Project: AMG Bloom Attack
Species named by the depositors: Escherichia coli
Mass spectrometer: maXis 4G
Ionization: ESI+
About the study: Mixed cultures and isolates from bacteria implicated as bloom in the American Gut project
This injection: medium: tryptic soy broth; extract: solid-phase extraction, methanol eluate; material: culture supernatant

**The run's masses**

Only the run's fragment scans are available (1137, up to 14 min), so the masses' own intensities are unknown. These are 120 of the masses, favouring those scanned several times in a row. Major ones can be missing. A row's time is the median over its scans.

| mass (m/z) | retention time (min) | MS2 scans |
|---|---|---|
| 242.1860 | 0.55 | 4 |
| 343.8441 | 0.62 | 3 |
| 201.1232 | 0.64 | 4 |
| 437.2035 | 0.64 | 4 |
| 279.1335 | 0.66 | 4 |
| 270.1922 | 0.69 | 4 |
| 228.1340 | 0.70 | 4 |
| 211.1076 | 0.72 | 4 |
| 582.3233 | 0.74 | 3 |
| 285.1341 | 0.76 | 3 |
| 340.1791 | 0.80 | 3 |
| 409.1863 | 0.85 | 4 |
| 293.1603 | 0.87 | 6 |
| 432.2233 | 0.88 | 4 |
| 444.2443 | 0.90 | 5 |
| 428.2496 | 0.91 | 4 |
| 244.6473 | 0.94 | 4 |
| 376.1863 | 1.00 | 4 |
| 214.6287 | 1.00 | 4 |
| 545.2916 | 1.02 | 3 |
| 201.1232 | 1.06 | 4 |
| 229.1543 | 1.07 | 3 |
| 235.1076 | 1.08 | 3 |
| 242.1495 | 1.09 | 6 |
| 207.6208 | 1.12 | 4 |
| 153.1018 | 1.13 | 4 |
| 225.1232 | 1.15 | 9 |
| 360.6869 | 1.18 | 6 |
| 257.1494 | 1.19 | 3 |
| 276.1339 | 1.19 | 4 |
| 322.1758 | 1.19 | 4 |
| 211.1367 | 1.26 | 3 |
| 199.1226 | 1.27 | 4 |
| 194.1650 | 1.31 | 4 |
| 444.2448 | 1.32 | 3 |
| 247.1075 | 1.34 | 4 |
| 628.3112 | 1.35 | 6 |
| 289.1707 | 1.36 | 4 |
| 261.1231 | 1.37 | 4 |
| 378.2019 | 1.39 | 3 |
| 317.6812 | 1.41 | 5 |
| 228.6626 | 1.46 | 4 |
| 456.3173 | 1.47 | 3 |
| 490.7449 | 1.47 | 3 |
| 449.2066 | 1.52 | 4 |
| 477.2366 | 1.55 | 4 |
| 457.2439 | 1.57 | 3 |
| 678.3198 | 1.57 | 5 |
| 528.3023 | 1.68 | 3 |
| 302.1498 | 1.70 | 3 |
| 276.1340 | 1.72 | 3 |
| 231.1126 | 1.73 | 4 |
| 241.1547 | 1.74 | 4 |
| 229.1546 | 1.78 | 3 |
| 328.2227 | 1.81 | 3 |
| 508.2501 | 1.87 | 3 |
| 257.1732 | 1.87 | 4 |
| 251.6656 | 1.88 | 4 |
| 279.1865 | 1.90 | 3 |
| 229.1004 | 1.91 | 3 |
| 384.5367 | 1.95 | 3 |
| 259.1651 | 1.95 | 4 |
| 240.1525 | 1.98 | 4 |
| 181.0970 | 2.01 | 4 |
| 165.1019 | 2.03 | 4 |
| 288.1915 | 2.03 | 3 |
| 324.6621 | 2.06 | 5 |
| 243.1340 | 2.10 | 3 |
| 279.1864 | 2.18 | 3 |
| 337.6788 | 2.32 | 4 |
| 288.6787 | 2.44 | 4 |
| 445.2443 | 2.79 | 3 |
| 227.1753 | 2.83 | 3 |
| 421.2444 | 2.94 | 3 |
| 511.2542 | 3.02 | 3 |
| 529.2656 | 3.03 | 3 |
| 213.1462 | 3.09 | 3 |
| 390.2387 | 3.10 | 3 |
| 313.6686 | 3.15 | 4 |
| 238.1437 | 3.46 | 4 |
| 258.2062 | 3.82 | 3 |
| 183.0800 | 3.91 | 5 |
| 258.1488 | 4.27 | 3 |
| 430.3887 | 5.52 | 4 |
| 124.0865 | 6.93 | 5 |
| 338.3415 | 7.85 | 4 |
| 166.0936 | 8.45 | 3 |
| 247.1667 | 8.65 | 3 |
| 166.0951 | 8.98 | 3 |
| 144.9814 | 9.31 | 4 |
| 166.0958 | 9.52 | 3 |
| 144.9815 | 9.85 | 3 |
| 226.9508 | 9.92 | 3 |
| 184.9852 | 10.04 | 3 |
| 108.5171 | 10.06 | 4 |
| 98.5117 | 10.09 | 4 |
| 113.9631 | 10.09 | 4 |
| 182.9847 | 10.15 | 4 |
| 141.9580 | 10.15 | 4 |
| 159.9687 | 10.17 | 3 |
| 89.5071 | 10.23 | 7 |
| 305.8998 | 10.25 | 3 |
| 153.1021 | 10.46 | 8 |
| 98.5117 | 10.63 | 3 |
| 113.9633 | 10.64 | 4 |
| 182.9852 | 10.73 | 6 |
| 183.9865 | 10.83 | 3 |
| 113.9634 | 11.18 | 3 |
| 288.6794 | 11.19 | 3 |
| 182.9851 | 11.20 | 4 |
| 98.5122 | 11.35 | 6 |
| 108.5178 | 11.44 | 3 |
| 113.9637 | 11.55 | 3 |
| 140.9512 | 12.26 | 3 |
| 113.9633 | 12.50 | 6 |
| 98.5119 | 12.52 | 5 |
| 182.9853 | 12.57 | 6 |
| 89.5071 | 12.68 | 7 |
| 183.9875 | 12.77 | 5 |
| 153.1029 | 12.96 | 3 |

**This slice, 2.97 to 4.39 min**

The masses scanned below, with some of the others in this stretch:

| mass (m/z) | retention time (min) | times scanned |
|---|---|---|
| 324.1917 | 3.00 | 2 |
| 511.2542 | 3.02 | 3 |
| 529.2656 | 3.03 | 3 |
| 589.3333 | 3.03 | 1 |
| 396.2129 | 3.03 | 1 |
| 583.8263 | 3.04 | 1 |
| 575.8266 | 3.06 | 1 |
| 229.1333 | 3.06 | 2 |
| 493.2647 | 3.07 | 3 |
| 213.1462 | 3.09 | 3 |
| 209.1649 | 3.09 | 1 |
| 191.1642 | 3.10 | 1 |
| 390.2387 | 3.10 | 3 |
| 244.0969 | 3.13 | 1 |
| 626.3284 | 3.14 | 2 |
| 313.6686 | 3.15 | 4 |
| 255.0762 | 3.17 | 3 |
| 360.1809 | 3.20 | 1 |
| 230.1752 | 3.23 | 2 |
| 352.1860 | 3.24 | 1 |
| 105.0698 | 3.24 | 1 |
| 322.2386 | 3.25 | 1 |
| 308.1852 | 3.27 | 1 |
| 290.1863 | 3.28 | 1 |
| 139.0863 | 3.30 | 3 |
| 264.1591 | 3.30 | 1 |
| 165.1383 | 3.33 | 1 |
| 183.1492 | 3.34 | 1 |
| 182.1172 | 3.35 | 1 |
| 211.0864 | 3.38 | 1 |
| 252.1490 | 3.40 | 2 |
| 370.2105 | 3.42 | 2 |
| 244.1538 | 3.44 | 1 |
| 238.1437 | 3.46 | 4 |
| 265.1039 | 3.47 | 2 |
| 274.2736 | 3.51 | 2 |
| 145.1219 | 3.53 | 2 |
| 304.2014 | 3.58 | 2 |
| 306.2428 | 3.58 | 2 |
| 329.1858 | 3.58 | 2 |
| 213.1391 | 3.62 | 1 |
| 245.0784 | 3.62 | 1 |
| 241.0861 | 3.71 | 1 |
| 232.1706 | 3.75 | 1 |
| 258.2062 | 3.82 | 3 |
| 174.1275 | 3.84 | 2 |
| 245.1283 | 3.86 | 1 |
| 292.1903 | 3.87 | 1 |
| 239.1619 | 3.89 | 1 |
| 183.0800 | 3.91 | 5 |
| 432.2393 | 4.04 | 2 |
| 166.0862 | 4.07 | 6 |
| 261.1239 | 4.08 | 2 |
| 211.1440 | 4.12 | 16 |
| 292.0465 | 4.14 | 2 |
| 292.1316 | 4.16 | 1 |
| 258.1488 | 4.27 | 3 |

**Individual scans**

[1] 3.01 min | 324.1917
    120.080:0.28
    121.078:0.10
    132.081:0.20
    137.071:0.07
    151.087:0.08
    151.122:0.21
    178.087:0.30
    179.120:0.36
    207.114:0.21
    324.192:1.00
Ion C16H26N3O4+, likely [M+H]+ of C16H25N3O4; structure open. (p = 0.83). Likely class: Carboxylic acids and derivatives. A better scan would help confirm this.
Assigned peaks: 324.192 = precursor | 207.114 = C11H15N2O2+ (loss of C5H11NO2) | 178.087 = C10H12NO2+ (loss of C6H14N2O2) | 151.122 = C9H15N2+ (loss of C7H11NO4) | 151.087 = C8H11N2O+ (loss of C8H15NO3) | 137.071 = C7H9N2O+ (loss of C9H17NO3) | 132.081 = C9H10N+ (loss of C7H16N2O4) | 120.080 = C8H10N+

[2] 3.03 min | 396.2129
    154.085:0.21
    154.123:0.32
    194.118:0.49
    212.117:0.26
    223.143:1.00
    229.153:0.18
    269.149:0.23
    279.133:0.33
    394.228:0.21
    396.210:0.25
Ion C19H30N3O6+, likely [M+H]+ of C19H29N3O6; structure open. A better scan would help confirm this. (p = 0.71).
Assigned peaks: 396.210 = precursor | 279.133 = C14H19N2O4+ (loss of C5H11NO2) | 269.149 = C13H21N2O4+ (loss of C6H9NO2) | 229.153 = C11H21N2O3+ (loss of C8H9NO3) | 223.143 = C12H19N2O2+ (loss of C7H11NO4) | 212.117 = C13H14N3+ | 194.118 = C11H16NO2+ | 154.123 = C9H16NO+ | 154.085 = C8H12NO2+

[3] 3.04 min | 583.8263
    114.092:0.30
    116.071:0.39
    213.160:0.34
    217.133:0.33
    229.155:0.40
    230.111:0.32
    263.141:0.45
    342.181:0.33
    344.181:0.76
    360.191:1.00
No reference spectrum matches. No formula scored well. Fragments with one fitting formula: 116.071 C5H10NO2+, 114.092 C6H12NO+.

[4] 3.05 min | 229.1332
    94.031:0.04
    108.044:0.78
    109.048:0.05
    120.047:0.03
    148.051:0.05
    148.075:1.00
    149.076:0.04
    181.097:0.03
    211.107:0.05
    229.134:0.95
Ion C14H17N2O+, likely [M+H]+ of C14H16N2O; structure open. A better scan would help confirm this. (p = 0.71).
Assigned peaks: 229.134 = precursor | 148.075 = C9H10NO+ (loss of C5H7N) | 108.044 = C6H6NO+ (loss of C8H11N)

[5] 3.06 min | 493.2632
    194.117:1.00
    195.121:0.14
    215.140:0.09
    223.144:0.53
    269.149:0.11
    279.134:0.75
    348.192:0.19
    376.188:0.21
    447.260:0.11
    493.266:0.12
Ion C24H37N4O7+, likely [M+H]+ of C24H36N4O7; structure open. (p = 0.87).
Assigned peaks: 493.266 = precursor | 447.260 = C23H35N4O5+ (loss of CH2O2) | 279.134 = C14H19N2O4+ | 269.149 = C13H21N2O4+ | 223.144 = C12H19N2O2+ | 215.140 = C10H19N2O3+ | 194.117 = C11H16NO2+

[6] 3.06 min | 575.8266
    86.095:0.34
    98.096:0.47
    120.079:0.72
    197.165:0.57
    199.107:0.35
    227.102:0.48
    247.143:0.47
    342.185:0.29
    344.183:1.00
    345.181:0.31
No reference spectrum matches. No formula scored well. Fragments with one fitting formula: 98.096 C6H12N+, 86.095 C5H12N+. Possible markers: 86.095 (leucine or isoleucine immonium).

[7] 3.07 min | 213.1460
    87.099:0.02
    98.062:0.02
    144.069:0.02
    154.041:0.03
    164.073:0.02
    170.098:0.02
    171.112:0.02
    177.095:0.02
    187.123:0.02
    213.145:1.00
Tentative composition C10H22NaO3+. Another ion of the same compound would help confirm this.

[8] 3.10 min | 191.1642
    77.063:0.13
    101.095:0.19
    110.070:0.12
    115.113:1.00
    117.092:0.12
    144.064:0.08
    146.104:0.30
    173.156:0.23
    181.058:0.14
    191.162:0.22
Ion C10H23O3+, likely [M+H]+ of C10H22O3; structure open. (p = 0.92). Likely class: Organooxygen compounds. A better scan would help confirm this.
Candidates for C10H22O3 [M+H]+, with the chance of each: 1-(1-butoxypropan-2-yloxy)propan-2-ol, CCCCOCC(C)OCC(C)O: 0.20 | something else: 0.80
Assigned peaks: 191.162 = precursor | 115.113 = C7H15O+ (loss of C3H8O2) | 101.095 = C6H13O+ (loss of C4H10O2)

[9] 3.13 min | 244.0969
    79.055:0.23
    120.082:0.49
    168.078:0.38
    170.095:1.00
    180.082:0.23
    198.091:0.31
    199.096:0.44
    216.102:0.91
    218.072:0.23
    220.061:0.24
The ion is C14H14NO3+.

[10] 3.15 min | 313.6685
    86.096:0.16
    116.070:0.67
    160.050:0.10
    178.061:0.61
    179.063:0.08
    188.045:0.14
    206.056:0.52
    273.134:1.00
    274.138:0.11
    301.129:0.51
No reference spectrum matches. No formula scored well. Fragments with one fitting formula: 86.096 C5H12N+. Possible markers: 86.096 (leucine or isoleucine immonium).

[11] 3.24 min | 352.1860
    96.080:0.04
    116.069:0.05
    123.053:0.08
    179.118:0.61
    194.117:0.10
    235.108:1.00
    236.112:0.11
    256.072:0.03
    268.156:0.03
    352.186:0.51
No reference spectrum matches. Formula candidates: C17H26N3O5+, score 0.14.

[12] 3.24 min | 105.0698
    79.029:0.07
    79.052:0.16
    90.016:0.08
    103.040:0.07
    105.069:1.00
The ion is C8H9+. A better scan would help confirm this.

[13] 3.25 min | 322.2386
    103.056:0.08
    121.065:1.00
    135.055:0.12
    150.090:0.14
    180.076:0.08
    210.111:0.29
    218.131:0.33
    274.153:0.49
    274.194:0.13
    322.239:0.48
Ion C19H32NO3+, likely [M+H]+ of C19H31NO3; structure open. (p = 0.78).
Assigned peaks: 322.239 = precursor | 210.111 = C11H16NO3+ (loss of C8H16) | 150.090 = C9H12NO+ (loss of C10H20O2) | 121.065 = C8H9O+

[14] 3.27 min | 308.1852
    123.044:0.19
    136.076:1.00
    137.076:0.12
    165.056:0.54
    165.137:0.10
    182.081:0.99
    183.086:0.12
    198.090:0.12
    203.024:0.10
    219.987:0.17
[M+H]+ of C17H25NO4, probably Tyr-C8:0, CCCCCCCC(=O)NC(Cc1ccc(O)cc1)C(=O)O. (p = 0.70). Likely class: Carboxylic acids and derivatives.
Candidates for C17H25NO4 [M+H]+, with the chance of each: Tyr-C8:0, CCCCCCCC(=O)NC(Cc1ccc(O)cc1)C(=O)O: 0.70 | something else: 0.30
Assigned peaks: 182.081 = C9H12NO3+ from *NC(Cc1ccc(O)cc1)C(=O)O | 165.056 = C9H9O3+ from *C(Cc1ccc(O)cc1)C(=O)O | 136.076 = C8H10NO+ tyrosine immonium | 123.044 = C7H7O2+ (loss of C10H19NO2)

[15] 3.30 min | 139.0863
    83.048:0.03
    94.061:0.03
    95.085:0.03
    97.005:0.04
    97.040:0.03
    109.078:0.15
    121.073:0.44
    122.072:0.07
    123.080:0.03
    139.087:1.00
The ion is C7H11N2O+. A better scan would help confirm this.

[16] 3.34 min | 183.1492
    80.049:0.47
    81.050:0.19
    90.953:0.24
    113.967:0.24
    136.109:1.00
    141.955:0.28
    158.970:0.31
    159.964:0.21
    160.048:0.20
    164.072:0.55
Tentative composition C10H19N2O+. May be an in-source fragment.

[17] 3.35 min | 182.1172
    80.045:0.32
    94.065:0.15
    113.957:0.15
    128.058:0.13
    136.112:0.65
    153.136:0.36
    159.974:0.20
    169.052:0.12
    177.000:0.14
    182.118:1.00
Ion C10H16NO2+, likely [M+H]+ of C10H15NO2; structure open.

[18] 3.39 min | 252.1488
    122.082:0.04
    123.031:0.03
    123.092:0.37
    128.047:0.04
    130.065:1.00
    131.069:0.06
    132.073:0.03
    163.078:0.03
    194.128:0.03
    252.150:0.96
Ion C16H18N3+, likely [M+H]+ of C16H17N3; structure open. (p = 0.72). Likely class: Indoles and derivatives. A better scan would help confirm this.
Assigned peaks: 252.150 = precursor | 130.065 = C9H8N+ (loss of C7H10N2) | 128.047 = C9H6N+ (loss of C7H12N2) | 123.092 = C7H11N2+ (loss of C9H7N)

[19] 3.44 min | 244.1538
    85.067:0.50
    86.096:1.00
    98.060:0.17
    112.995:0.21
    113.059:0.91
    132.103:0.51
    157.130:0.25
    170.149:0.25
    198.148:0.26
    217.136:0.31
The ion is C12H22NO4+.

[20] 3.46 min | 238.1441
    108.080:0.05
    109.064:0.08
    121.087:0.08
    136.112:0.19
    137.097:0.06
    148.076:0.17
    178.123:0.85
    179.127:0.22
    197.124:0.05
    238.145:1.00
Ion C13H20NO3+, likely [M+H]+ of C13H19NO3; structure open. (p = 0.80).
Assigned peaks: 238.145 = precursor | 178.123 = C11H16NO+ (loss of C2H4O2) | 148.076 = C9H10NO+ (loss of C4H10O2) | 137.097 = C9H13O+ (loss of C4H7NO2) | 136.112 = C9H14N+ (loss of C4H6O3) | 121.087 = C5H13O3+ (loss of C8H7N) | 109.064 = C7H9O+ (loss of C6H11NO2) | 108.080 = C7H10N+ (loss of C6H10O3)

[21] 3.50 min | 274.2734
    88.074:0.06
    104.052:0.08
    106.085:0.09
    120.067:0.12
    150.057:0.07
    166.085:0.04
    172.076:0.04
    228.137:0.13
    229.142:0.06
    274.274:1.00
Tentative composition C16H36NO2+.

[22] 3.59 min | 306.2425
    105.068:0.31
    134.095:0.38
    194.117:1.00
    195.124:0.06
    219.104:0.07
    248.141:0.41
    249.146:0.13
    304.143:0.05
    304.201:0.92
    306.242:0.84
The ion is C19H32NO2+. A better scan would help confirm this. (p = 0.98).
Assigned peaks: 306.242 = precursor | 194.117 = C11H16NO2+ (loss of C8H16) | 134.095 = C9H12N+ (loss of C10H20O2) | 105.068 = C8H9+

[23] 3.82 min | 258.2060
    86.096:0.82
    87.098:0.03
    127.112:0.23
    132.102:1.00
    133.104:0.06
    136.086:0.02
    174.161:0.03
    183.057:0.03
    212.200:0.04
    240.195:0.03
Ion C14H28NO3+, likely [M+H]+ of C14H27NO3; structure open. (p = 0.98). Likely class: Carboxylic acids and derivatives.
Candidates for C14H27NO3 [M+H]+, with the chance of each: Leu-C8:0, CCCCCCCC(=O)NC(CC(C)C)C(=O)O: 0.14 | 3-methyl-2-(octanoylamino)pentanoic acid, CCCCCCCC(=O)NC(C(=O)O)C(C)CC (in silico): 0.06 | something else: 0.80
Assigned peaks: 132.102 = C6H14NO2+ (loss of C8H14O) | 127.112 = C8H15O+ (loss of C6H13NO2) | 86.096 = C5H12N+ (loss of C9H16O3)

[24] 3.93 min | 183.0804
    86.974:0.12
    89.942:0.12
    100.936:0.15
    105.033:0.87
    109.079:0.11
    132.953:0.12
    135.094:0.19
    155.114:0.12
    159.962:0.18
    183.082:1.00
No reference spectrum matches. No formula scored well. Neutral losses: C2H2O3 to 109.079, C6H6 to 105.033.

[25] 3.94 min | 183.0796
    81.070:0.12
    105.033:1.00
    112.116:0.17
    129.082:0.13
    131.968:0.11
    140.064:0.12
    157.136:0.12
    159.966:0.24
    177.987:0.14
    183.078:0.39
The ion is C13H11O+. A better scan would help confirm this.

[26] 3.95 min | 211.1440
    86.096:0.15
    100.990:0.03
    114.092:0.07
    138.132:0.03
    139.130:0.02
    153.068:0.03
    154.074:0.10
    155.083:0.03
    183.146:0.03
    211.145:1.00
Tentatively Cyclo(proline-leucine), CC(C)CC1NC(=O)C2CCCN2C1=O or a related isomer (C11H18N2O2, [M+H]+).

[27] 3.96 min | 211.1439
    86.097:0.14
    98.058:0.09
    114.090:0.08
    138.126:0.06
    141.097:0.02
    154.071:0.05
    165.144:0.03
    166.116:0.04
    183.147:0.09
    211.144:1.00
Tentatively Cyclo(proline-leucine), CC(C)CC1NC(=O)C2CCCN2C1=O or a related isomer (C11H18N2O2, [M+H]+). (p = 0.57).
Assigned peaks: 211.144 = precursor | 183.147 = C10H19N2O+ (loss of CO) | 138.126 = C9H16N+ (loss of C2H3NO2) | 114.090 = C6H12NO+ (loss of C5H7NO) | 86.097 = C5H12N+ (loss of C6H7NO2)

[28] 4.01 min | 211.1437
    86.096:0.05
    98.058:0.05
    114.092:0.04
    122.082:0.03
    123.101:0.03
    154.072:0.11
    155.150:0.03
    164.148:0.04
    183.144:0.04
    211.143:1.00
Tentatively Cyclo(proline-leucine), CC(C)CC1NC(=O)C2CCCN2C1=O or a related isomer (C11H18N2O2, [M+H]+).

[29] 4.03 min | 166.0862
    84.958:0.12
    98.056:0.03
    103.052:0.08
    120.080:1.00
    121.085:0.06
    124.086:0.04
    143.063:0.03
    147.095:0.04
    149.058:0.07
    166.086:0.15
[M+H]+ of C9H11NO2, probably Phenylalanine, NC(Cc1ccccc1)C(=O)O. A better scan would help confirm this. (p = 0.77).
Candidates for C9H11NO2 [M+H]+, with the chance of each: Phenylalanine, NC(Cc1ccccc1)C(=O)O: 0.77 | something else: 0.23
Assigned peaks: 166.086 = precursor | 149.058 = C9H9O2+ (loss of NH3) | 120.080 = C8H10N+ phenylalanine immonium | 103.052 = C8H7+ (loss of CH5NO2)

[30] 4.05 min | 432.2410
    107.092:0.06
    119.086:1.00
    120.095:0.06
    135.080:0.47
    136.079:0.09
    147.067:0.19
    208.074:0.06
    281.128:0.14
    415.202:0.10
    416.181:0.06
The ion is C24H34NO6+. A better scan would help confirm this. (p = 0.95).
Assigned peaks: 208.074 = C14H10NO+ | 135.080 = C9H11O+ | 119.086 = C9H11+

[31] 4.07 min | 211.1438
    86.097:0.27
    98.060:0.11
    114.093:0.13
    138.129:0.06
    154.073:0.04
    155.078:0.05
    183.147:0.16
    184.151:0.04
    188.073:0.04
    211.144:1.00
Tentatively Cyclo(proline-leucine), CC(C)CC1NC(=O)C2CCCN2C1=O or a related isomer (C11H18N2O2, [M+H]+).

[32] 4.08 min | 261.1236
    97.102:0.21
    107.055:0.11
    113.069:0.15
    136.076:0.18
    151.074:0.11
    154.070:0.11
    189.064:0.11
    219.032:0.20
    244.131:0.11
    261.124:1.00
Tentative composition C14H17N2O3+.

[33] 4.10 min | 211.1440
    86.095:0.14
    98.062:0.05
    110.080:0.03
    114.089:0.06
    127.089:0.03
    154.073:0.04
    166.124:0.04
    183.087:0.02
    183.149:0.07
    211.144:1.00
Tentatively Cyclo(proline-leucine), CC(C)CC1NC(=O)C2CCCN2C1=O or a related isomer (C11H18N2O2, [M+H]+).

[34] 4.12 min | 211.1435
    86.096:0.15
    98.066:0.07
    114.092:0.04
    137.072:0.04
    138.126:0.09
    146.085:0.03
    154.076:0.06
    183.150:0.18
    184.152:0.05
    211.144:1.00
Tentative composition C11H19N2O2+. (p = 0.87). Likely class: Carboxylic acids and derivatives.
Candidates for C11H18N2O2 [M+H]+, with the chance of each: Cyclo(proline-leucine), CC(C)CC1NC(=O)C2CCCN2C1=O: 0.34 | something else: 0.66
Assigned peaks: 211.144 = precursor | 183.150 = C10H19N2O+ (loss of CO) | 138.126 = C9H16N+ (loss of C2H3NO2) | 137.072 = C7H9N2O+ (loss of C4H10O) | 114.092 = C6H12NO+ (loss of C5H7NO) | 86.096 = C5H12N+ (loss of C6H7NO2)

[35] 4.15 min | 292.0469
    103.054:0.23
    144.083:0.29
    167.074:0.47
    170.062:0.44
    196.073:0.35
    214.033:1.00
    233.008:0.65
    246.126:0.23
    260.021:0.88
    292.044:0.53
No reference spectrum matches. Formula candidates: C14H14NO2S2+, score 0.31; C10H14NO7S+, score 0.20. Neutral losses: CH4O to 260.021. Fragments with one fitting formula: 103.054 C8H7+.

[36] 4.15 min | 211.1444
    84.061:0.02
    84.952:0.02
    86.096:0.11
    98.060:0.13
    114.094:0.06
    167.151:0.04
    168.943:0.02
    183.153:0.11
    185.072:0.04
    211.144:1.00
Tentatively Cyclo(proline-leucine), CC(C)CC1NC(=O)C2CCCN2C1=O or a related isomer (C11H18N2O2, [M+H]+).

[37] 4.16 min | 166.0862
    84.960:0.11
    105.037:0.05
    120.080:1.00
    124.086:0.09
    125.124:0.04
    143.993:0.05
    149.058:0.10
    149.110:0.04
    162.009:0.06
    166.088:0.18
Ion C9H12NO2+, likely [M+H]+ of C9H11NO2; structure open. A better scan would help confirm this. (p = 0.91).
Candidates, with the chance of each: Cinnamic acid, O=C(O)C=Cc1ccccc1 as [M+NH4]+: 0.10 | Phenylalanine, NC(Cc1ccccc1)C(=O)O as [M+H]+: 0.07 | 2,3,5,6-tetrahydro-1H-indole-2-carboxylic acid, O=C(O)C1CC2=CCCC=C2N1 as [M+H]+: 0.03 | something else: 0.80
Assigned peaks: 149.058 = C9H9O2+ (loss of NH3) | 120.080 = C8H10N+ (loss of CH2O2)

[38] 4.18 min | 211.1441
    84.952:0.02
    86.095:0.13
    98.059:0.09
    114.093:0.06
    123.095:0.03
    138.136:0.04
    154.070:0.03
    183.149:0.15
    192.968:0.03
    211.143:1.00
Tentatively Cyclo(proline-leucine), CC(C)CC1NC(=O)C2CCCN2C1=O or a related isomer (C11H18N2O2, [M+H]+). (p = 0.55). Likely class: Carboxylic acids and derivatives.
Candidates for C11H18N2O2 [M+H]+, with the chance of each: Cyclo(proline-leucine), CC(C)CC1NC(=O)C2CCCN2C1=O: 0.34 | CCCCC1NC(=O)C2CCCN2C1=O: 0.05 | something else: 0.61
Assigned peaks: 211.143 = precursor | 183.149 = C10H19N2O+ (loss of CO) | 98.059 = C5H8NO+ (loss of C6H11NO) | 86.095 = C5H12N+ (loss of C6H7NO2)

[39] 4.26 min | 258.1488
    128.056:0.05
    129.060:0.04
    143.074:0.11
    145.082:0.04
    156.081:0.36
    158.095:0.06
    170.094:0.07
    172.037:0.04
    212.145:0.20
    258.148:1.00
Ion C16H20NO2+, likely [M+H]+ of C16H19NO2; structure open. (p = 0.84).
Assigned peaks: 258.148 = precursor | 212.145 = C15H18N+ (loss of CH2O2) | 172.037 = C10H6NO2+ (loss of C6H14) | 158.095 = C11H12N+ (loss of C5H8O2) | 156.081 = C11H10N+ (loss of C5H10O2)

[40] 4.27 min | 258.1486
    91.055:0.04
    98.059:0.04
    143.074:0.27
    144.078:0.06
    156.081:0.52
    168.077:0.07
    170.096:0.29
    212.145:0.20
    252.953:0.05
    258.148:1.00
Ion C16H20NO2+, likely [M+H]+ of C16H19NO2; structure open. (p = 0.81).
Assigned peaks: 258.148 = precursor | 170.096 = C12H12N+ (loss of C4H8O2) | 156.081 = C11H10N+ (loss of C5H10O2) | 98.059 = C5H8NO+ (loss of C11H12O) | 91.055 = C7H7+ (loss of C9H13NO2)

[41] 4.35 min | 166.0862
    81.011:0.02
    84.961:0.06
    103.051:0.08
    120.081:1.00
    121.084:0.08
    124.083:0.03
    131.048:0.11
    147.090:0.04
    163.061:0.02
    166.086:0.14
The ion is C9H12NO2+. A better scan would help confirm this. (p = 0.98).
Candidates, with the chance of each: Cinnamic acid, O=C(O)C=Cc1ccccc1 as [M+NH4]+: 0.23 | Phenylalanine, NC(Cc1ccccc1)C(=O)O as [M+H]+: 0.10 | something else: 0.67
Assigned peaks: 166.086 = precursor | 131.048 = C9H7O+ (loss of H2O + NH3) | 120.081 = C8H10N+ (loss of CH2O2)

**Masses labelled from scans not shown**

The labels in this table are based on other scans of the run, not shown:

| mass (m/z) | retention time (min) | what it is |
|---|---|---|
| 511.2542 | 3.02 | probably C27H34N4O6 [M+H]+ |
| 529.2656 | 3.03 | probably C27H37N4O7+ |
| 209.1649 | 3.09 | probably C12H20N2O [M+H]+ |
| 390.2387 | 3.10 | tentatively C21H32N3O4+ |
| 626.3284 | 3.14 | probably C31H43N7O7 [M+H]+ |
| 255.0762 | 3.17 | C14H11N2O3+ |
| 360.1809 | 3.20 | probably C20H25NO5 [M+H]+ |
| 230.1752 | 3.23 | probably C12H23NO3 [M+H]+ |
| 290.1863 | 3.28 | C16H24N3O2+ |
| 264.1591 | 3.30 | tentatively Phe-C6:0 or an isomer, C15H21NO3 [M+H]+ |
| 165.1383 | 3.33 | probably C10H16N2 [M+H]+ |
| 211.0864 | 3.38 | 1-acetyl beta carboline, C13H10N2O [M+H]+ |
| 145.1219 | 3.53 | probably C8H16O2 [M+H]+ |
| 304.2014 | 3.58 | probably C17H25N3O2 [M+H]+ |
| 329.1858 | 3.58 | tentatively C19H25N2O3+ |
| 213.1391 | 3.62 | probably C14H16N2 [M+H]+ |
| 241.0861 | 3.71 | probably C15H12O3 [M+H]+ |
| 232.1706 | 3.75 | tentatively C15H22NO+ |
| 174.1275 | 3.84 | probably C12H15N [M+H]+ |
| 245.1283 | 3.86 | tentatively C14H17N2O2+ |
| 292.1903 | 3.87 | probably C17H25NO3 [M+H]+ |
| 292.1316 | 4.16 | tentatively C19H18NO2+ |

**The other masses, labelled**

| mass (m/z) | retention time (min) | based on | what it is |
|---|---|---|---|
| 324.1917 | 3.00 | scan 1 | probably C16H25N3O4 [M+H]+ |
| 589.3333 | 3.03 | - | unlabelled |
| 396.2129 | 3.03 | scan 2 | probably C19H29N3O6 [M+H]+ |
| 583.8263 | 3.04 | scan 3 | unlabelled |
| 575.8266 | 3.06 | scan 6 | unlabelled |
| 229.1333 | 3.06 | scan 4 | probably C14H16N2O [M+H]+ |
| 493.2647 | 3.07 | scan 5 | probably C24H36N4O7 [M+H]+ |
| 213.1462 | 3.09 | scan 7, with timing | probably [M+Na]+ of the molecule that gives 191.1642 (C10H22O3) |
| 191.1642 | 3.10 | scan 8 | probably C10H22O3 [M+H]+ |
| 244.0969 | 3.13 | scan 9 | probably C14H14NO3+ |
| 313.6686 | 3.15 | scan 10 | unlabelled |
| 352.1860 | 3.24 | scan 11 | unlabelled |
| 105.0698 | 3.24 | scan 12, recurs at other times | probably C8H9+ (perhaps background, or a peak's tail) |
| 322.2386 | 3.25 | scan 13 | probably C19H31NO3 [M+H]+ |
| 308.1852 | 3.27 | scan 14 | likely Tyr-C8:0, C17H25NO4 [M+H]+ |
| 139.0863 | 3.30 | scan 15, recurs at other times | probably C7H11N2O+ (perhaps background, or a peak's tail) |
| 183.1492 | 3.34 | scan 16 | tentatively C10H19N2O+ |
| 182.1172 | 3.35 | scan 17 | probably C10H15NO2 [M+H]+ |
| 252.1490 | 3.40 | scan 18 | probably C16H17N3 [M+H]+ |
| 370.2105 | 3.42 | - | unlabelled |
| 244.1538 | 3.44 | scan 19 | probably C12H22NO4+ |
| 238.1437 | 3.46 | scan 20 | probably C13H19NO3 [M+H]+ |
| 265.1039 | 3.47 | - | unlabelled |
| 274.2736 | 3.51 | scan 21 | tentatively C16H36NO2+ |
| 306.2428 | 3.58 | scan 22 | probably C19H32NO2+ |
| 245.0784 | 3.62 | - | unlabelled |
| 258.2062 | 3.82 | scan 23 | probably C14H27NO3 [M+H]+ |
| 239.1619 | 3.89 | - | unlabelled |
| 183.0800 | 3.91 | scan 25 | probably C13H11O+ |
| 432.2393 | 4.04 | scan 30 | probably C24H34NO6+ |
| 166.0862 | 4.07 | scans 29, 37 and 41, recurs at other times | likely Phenylalanine, C9H11NO2 [M+H]+ (perhaps background, or a peak's tail) |
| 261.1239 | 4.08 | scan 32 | tentatively C14H17N2O3+ |
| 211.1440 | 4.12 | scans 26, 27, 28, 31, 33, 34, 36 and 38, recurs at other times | tentatively Cyclo(proline-leucine) or an isomer, C11H18N2O2 [M+H]+ (perhaps background, or a peak's tail) |
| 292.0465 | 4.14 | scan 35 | unlabelled |
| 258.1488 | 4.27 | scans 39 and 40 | probably C16H19NO2 [M+H]+ |

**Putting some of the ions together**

- At 3.10 min, 2 masses probably come from one molecule, C10H22O3: 191.1642 [M+H]+ and 213.1462 [M+Na]+.